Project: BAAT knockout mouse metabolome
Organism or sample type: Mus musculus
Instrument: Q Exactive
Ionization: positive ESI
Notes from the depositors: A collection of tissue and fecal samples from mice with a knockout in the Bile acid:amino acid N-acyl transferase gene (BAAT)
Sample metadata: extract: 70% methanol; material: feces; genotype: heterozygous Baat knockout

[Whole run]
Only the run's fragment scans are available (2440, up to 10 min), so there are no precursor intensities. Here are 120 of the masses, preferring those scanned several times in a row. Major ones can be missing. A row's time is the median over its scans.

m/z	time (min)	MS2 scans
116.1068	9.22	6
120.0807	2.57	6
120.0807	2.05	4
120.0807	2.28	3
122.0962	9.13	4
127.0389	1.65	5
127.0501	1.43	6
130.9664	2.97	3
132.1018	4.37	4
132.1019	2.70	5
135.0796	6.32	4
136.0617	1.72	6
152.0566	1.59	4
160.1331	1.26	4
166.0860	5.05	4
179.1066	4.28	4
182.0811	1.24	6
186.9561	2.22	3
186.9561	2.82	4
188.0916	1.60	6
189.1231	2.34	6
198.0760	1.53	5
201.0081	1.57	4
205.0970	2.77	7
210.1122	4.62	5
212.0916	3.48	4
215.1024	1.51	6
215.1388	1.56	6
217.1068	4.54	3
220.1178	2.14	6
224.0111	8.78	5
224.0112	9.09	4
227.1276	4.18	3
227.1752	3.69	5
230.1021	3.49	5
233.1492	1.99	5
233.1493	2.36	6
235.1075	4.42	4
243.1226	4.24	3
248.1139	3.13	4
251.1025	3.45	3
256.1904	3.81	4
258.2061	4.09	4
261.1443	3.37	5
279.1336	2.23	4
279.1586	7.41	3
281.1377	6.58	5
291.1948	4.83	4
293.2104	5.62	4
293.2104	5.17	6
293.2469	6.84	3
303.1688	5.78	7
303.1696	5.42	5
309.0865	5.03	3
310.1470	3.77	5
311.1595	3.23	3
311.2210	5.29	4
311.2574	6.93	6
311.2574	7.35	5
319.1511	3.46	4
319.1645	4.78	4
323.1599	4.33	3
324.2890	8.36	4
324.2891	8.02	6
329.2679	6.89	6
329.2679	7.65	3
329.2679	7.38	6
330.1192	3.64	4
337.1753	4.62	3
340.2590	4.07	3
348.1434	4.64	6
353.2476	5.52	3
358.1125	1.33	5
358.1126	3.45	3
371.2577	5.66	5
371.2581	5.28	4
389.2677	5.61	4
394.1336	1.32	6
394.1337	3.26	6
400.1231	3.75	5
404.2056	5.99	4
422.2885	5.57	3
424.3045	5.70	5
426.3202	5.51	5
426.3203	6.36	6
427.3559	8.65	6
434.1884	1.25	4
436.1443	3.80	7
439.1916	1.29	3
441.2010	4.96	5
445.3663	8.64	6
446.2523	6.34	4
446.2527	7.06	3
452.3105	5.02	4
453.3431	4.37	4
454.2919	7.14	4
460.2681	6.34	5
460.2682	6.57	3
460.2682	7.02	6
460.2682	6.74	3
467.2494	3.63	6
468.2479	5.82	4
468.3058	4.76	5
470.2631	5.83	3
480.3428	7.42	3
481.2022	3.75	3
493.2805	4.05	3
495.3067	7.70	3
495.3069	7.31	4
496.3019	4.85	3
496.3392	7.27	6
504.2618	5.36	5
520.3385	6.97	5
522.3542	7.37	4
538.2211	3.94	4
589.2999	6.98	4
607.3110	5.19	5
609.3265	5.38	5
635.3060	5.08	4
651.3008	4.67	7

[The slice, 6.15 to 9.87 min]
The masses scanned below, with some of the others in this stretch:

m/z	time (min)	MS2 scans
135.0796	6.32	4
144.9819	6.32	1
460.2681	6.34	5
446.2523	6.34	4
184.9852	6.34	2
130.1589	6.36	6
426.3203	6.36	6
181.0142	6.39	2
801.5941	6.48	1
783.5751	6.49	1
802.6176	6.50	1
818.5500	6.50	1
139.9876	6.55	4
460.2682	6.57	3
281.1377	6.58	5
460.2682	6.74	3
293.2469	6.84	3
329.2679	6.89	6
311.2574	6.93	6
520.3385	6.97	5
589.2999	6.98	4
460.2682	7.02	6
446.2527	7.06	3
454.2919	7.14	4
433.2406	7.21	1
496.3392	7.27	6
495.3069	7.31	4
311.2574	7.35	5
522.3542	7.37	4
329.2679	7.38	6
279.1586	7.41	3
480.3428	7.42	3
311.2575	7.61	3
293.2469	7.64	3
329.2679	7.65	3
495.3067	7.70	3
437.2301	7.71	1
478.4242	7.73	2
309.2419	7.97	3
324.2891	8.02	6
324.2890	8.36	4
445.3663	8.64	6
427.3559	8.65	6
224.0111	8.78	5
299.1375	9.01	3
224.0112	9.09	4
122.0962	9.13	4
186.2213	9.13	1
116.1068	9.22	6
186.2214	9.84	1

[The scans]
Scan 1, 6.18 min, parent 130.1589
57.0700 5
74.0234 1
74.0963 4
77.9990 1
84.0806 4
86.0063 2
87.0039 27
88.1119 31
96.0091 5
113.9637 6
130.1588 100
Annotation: The ion is C8H20N+.

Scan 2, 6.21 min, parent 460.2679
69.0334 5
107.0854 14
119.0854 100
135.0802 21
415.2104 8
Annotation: Ranked ion formulas (unconfirmed): C26H38NO6+, score 0.84. Under C26H38NO6+: assigned ions: 415.2104 C24H31O6+, 135.0802 C9H11O+, 119.0854 C9H11+, 107.0854 C8H11+, 69.0334 C4H5O+. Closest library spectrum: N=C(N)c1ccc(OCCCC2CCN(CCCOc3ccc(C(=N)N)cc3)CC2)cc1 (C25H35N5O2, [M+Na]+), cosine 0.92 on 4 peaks; too weak to name it.

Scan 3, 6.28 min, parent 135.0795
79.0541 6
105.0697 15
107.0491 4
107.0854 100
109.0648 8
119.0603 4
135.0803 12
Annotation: Ion C9H11O+, likely [M+H]+ of C9H10O; structure open. Class: Benzene and substituted derivatives.
Candidates for C9H10O [M+H]+, with the chance of each:
- 15% 3,4-Dimethylbenzaldehyde, Cc1ccc(C=O)cc1C
- 7% 2,4-Dimethylbenzaldehyde, Cc1ccc(C=O)c(C)c1
- 4% 3,5-Dimethylbenzaldehyde, Cc1cc(C)cc(C=O)c1
- 74% not listed
Fragment ions:
- 79.0541 = C6H7+ loss of C3H4O
- 105.0697 = C8H9+ loss of CH2O
- 107.0491 = C7H7O+ loss of C2H4
- 107.0854 = C8H11+ loss of CO
- 109.0648 = C7H9O+ loss of C2H2
- 135.0803 = C9H11O+ (precursor)

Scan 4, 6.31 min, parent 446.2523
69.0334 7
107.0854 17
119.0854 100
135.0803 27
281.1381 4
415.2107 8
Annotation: Ion C25H36NO6+, likely [M+NH4]+ of C25H32O6; structure open.
Candidates for C25H32O6 [M+NH4]+, with the chance of each:
- 13% Cc1ccc(C2OC(C(O)CO)C3OC(c4ccc(C)c(C)c4)OC(C)C3O2)cc1C
- 9% Cc1ccc(C2OC3COC(c4ccc(C(C)C)cc4)OC3C(C(O)CO)O2)cc1C
- 5% Cc1ccc(C2OCC3OC(c4ccc(C(C)C)cc4)OC(C(O)CO)C3O2)cc1C
- 73% not listed
Fragment ions:
- 69.0334 = C4H5O+
- 107.0854 = C8H11+
- 119.0854 = C9H11+
- 135.0803 = C9H11O+
- 281.1381 = C15H21O5+
- 415.2107 = C24H31O6+ loss of CH5N

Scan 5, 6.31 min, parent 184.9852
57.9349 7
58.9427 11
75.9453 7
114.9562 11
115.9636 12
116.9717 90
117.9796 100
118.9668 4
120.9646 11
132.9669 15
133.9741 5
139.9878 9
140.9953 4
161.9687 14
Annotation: Reads as inorganic or metal-containing ion.

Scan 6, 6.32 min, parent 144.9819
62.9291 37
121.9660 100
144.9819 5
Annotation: Reads as inorganic or metal-containing ion.

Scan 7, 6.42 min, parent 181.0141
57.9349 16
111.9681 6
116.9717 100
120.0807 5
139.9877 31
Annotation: Reads as inorganic or metal-containing ion.

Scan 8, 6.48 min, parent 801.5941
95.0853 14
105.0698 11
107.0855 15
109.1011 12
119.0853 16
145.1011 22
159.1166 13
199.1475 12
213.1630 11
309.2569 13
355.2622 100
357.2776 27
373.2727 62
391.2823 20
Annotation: Small ions: 159.1166 C12H15+, 145.1011 C11H13+, 119.0853 C9H11+, 109.1011 C8H13+, 107.0855 C8H11+, 105.0698 C8H9+, 95.0853 C7H11+.

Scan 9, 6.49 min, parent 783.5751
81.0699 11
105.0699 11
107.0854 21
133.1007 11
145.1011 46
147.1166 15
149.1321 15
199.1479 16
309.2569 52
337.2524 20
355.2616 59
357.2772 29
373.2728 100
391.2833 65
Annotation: Ion formula probably C48H79O8+. The call may need more than this one scan.
Candidates for C48H78O8 [M+H]+, with the chance of each:
- 20% CC(CCC(=O)O)C1CCC2C3C(O)CC4CC(OC(=O)CCC(C)C5CCC6C7C(O)CC8CC(O)CCC8(C)C7CC(O)C56C)CCC4(C)C3CCC12C
- 5% CC(CCC(=O)OC1CCC2(C)C(C1)CC(O)C1C2CC(O)C2(C)C(C(C)CCC(=O)O)CCC12)C1CCC2C3CCC4CC(O)CCC4(C)C3CC(O)C12C
- 4% CC(CCC(=O)OC1CCC2(C)C(C1)CC(O)C1C2CC(O)C2(C)C(C(C)CCC(=O)O)CCC12)C1CCC2C3C(O)CC4CC(O)CCC4(C)C3CCC12C
- 71% not listed
Fragment ions:
- 81.0699 = C6H9+
- 105.0699 = C8H9+
- 107.0854 = C8H11+
- 133.1007 = C10H13+
- 145.1011 = C11H13+
- 147.1166 = C11H15+
- 149.1321 = C11H17+
- 199.1479 = C15H19+
- 309.2569 = C23H33+
- 337.2524 = C24H33O+
- 355.2616 = C24H35O2+
- 357.2772 = C24H37O2+
- 373.2728 = C24H37O3+
- 391.2833 = C24H39O4+

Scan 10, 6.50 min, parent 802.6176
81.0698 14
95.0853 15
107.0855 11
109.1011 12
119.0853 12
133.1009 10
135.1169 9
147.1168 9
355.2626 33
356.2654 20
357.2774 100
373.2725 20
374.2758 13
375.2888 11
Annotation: [2M+NH4]+ of C24H40O4; a weak lead is Deoxycholic acid, CC(CCC(=O)O)C1CCC2C3CCC4CC(O)CCC4(C)C3CC(O)C12C or something close to it. Another ion of the same compound would help confirm this.
Fragment ions:
- 81.0698 = C6H9+
- 95.0853 = C7H11+
- 107.0855 = C8H11+
- 109.1011 = C8H13+
- 119.0853 = C9H11+
- 133.1009 = C10H13+
- 135.1169 = C10H15+
- 147.1168 = C11H15+
- 355.2626 = C24H35O2+
- 357.2774 = C24H37O2+
- 373.2725 = C24H37O3+
- 375.2888 = C24H39O3+

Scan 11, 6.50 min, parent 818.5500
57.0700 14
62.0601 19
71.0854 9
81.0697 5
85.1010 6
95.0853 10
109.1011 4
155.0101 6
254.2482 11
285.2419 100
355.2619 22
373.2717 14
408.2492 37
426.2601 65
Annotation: Ion formula probably C48H77NNaO8+. Another ion of the same compound would help confirm this.
Fragment ions:
- 57.0700 = C4H9+
- 62.0601 = C2H8NO+
- 71.0854 = C5H11+
- 81.0697 = C6H9+
- 85.1010 = C6H13+
- 95.0853 = C7H11+
- 109.1011 = C8H13+
- 254.2482 = C16H32NO+
- 285.2419 = C17H33O3+
- 355.2619 = C24H35O2+
- 408.2492 = C24H35NNaO3+
- 426.2601 = C24H37NNaO4+

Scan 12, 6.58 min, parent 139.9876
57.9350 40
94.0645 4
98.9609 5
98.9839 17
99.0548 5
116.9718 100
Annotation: Reads as inorganic or metal-containing ion.

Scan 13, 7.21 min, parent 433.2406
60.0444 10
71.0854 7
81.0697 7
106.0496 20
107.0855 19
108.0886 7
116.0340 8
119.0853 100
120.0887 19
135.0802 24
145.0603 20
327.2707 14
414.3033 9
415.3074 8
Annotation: Small ions: 145.0603 C5H9N2O3+, 135.0802 C9H11O+, 119.0853 C9H11+, 116.0340 C4H6NO3+, 107.0855 C8H11+, 106.0496 C3H8NO3+, 81.0697 C6H9+, 71.0854 C5H11+, 60.0444 C2H6NO+.

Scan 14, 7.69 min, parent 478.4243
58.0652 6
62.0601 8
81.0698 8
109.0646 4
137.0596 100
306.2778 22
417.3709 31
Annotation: Ion formula probably C30H56NO3+.
Fragment ions:
- 58.0652 = C3H8N+
- 62.0601 = C2H8NO+
- 81.0698 = C6H9+
- 109.0646 = C7H9O+
- 137.0596 = C8H9O2+
- 306.2778 = C20H36NO+
- 417.3709 = C28H49O2+ loss of C2H7NO

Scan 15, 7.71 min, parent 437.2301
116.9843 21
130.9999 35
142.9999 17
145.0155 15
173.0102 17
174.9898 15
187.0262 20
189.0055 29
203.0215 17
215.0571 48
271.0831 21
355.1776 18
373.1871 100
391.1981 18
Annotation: No annotation.

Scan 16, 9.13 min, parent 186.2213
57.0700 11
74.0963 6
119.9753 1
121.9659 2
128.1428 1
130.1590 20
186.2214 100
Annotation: The ion is C12H28N+. Class: Organonitrogen compounds.
Fragment ions:
- 57.0700 = C4H9+
- 74.0963 = C4H12N+
- 128.1428 = C8H18N+ loss of C4H10
- 130.1590 = C8H20N+ loss of C4H8
- 186.2214 = C12H28N+ (precursor)

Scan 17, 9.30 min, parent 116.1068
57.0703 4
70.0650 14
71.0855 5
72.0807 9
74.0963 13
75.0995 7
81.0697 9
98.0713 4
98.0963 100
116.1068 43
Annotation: The ion is C6H14NO+.
Fragment ions:
- 57.0703 = C4H9+ loss of C2H5NO
- 70.0650 = C4H8N+ loss of C2H6O
- 71.0855 = C5H11+ loss of CH3NO
- 72.0807 = C4H10N+ loss of C2H4O
- 74.0963 = C4H12N+ loss of C2H2O
- 81.0697 = C6H9+ loss of H2O + NH3
- 98.0963 = C6H12N+ loss of H2O
- 116.1068 = C6H14NO+ (precursor)

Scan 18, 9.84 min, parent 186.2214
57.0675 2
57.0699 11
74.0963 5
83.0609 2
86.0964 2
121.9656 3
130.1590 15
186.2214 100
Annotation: The ion is C12H28N+. Class: Organonitrogen compounds.
Fragment ions:
- 57.0699 = C4H9+
- 74.0963 = C4H12N+
- 86.0964 = C5H12N+
- 130.1590 = C8H20N+ loss of C4H8
- 186.2214 = C12H28N+ (precursor)

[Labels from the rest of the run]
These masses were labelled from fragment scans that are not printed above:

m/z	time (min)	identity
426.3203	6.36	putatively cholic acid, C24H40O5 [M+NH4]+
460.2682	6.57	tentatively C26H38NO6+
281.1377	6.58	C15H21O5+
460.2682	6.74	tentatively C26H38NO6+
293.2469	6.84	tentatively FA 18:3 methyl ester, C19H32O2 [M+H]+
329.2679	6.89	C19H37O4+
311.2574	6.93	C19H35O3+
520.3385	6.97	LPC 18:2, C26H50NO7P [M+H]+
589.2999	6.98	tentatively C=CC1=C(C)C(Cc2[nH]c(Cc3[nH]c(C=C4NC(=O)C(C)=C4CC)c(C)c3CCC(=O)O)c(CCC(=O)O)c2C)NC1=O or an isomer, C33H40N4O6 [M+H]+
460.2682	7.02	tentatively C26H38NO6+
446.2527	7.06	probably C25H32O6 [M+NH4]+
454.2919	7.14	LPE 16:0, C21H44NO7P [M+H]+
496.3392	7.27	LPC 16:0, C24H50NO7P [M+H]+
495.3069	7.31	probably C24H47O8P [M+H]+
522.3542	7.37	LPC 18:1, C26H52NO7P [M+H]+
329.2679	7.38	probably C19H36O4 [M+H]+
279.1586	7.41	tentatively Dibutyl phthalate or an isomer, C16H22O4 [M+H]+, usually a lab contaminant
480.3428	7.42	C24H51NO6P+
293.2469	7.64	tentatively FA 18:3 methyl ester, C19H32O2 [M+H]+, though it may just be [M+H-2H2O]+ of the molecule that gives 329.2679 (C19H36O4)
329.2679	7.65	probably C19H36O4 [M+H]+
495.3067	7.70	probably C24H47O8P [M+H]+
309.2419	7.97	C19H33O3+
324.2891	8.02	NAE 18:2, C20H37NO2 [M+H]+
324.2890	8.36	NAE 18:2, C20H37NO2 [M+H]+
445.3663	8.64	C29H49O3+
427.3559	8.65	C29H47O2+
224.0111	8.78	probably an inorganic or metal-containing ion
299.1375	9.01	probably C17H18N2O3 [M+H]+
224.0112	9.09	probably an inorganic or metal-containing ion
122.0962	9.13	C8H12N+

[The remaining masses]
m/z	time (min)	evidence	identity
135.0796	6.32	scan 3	probably C9H10O [M+H]+
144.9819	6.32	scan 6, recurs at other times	probably an inorganic or metal-containing ion (perhaps background, or a peak's tail)
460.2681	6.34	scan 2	not assigned
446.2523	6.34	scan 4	probably C25H32O6 [M+NH4]+
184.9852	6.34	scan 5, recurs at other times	probably an inorganic or metal-containing ion (perhaps background, or a peak's tail)
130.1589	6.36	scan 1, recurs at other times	probably C8H20N+ (perhaps background, or a peak's tail)
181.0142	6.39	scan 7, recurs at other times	probably an inorganic or metal-containing ion (perhaps background, or a peak's tail)
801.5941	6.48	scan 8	not assigned
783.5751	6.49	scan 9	tentatively C48H79O8+
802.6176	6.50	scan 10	tentatively Deoxycholic acid or an isomer, C24H40O4 [2M+NH4]+
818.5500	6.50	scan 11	tentatively C48H77NNaO8+
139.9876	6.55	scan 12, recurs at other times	probably an inorganic or metal-containing ion (perhaps background, or a peak's tail)
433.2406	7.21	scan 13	not assigned
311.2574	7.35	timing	probably [M+H-H2O]+ of the molecule that gives 329.2679 (C19H36O4)
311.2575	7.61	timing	probably [M+H-H2O]+ of the molecule that gives 329.2679 (C19H36O4)
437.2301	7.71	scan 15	not assigned
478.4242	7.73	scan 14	tentatively C30H56NO3+
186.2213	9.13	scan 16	C12H28N+
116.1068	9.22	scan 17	C6H14NO+
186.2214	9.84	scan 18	C12H28N+

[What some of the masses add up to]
- At 7.38 min, 2 masses probably come from one molecule, C19H36O4: 329.2679 [M+H]+ and 311.2574 [M+H-H2O]+.
- At 7.65 min, 2 masses probably come from one molecule, C19H36O4: 329.2679 [M+H]+ and 311.2575 [M+H-H2O]+.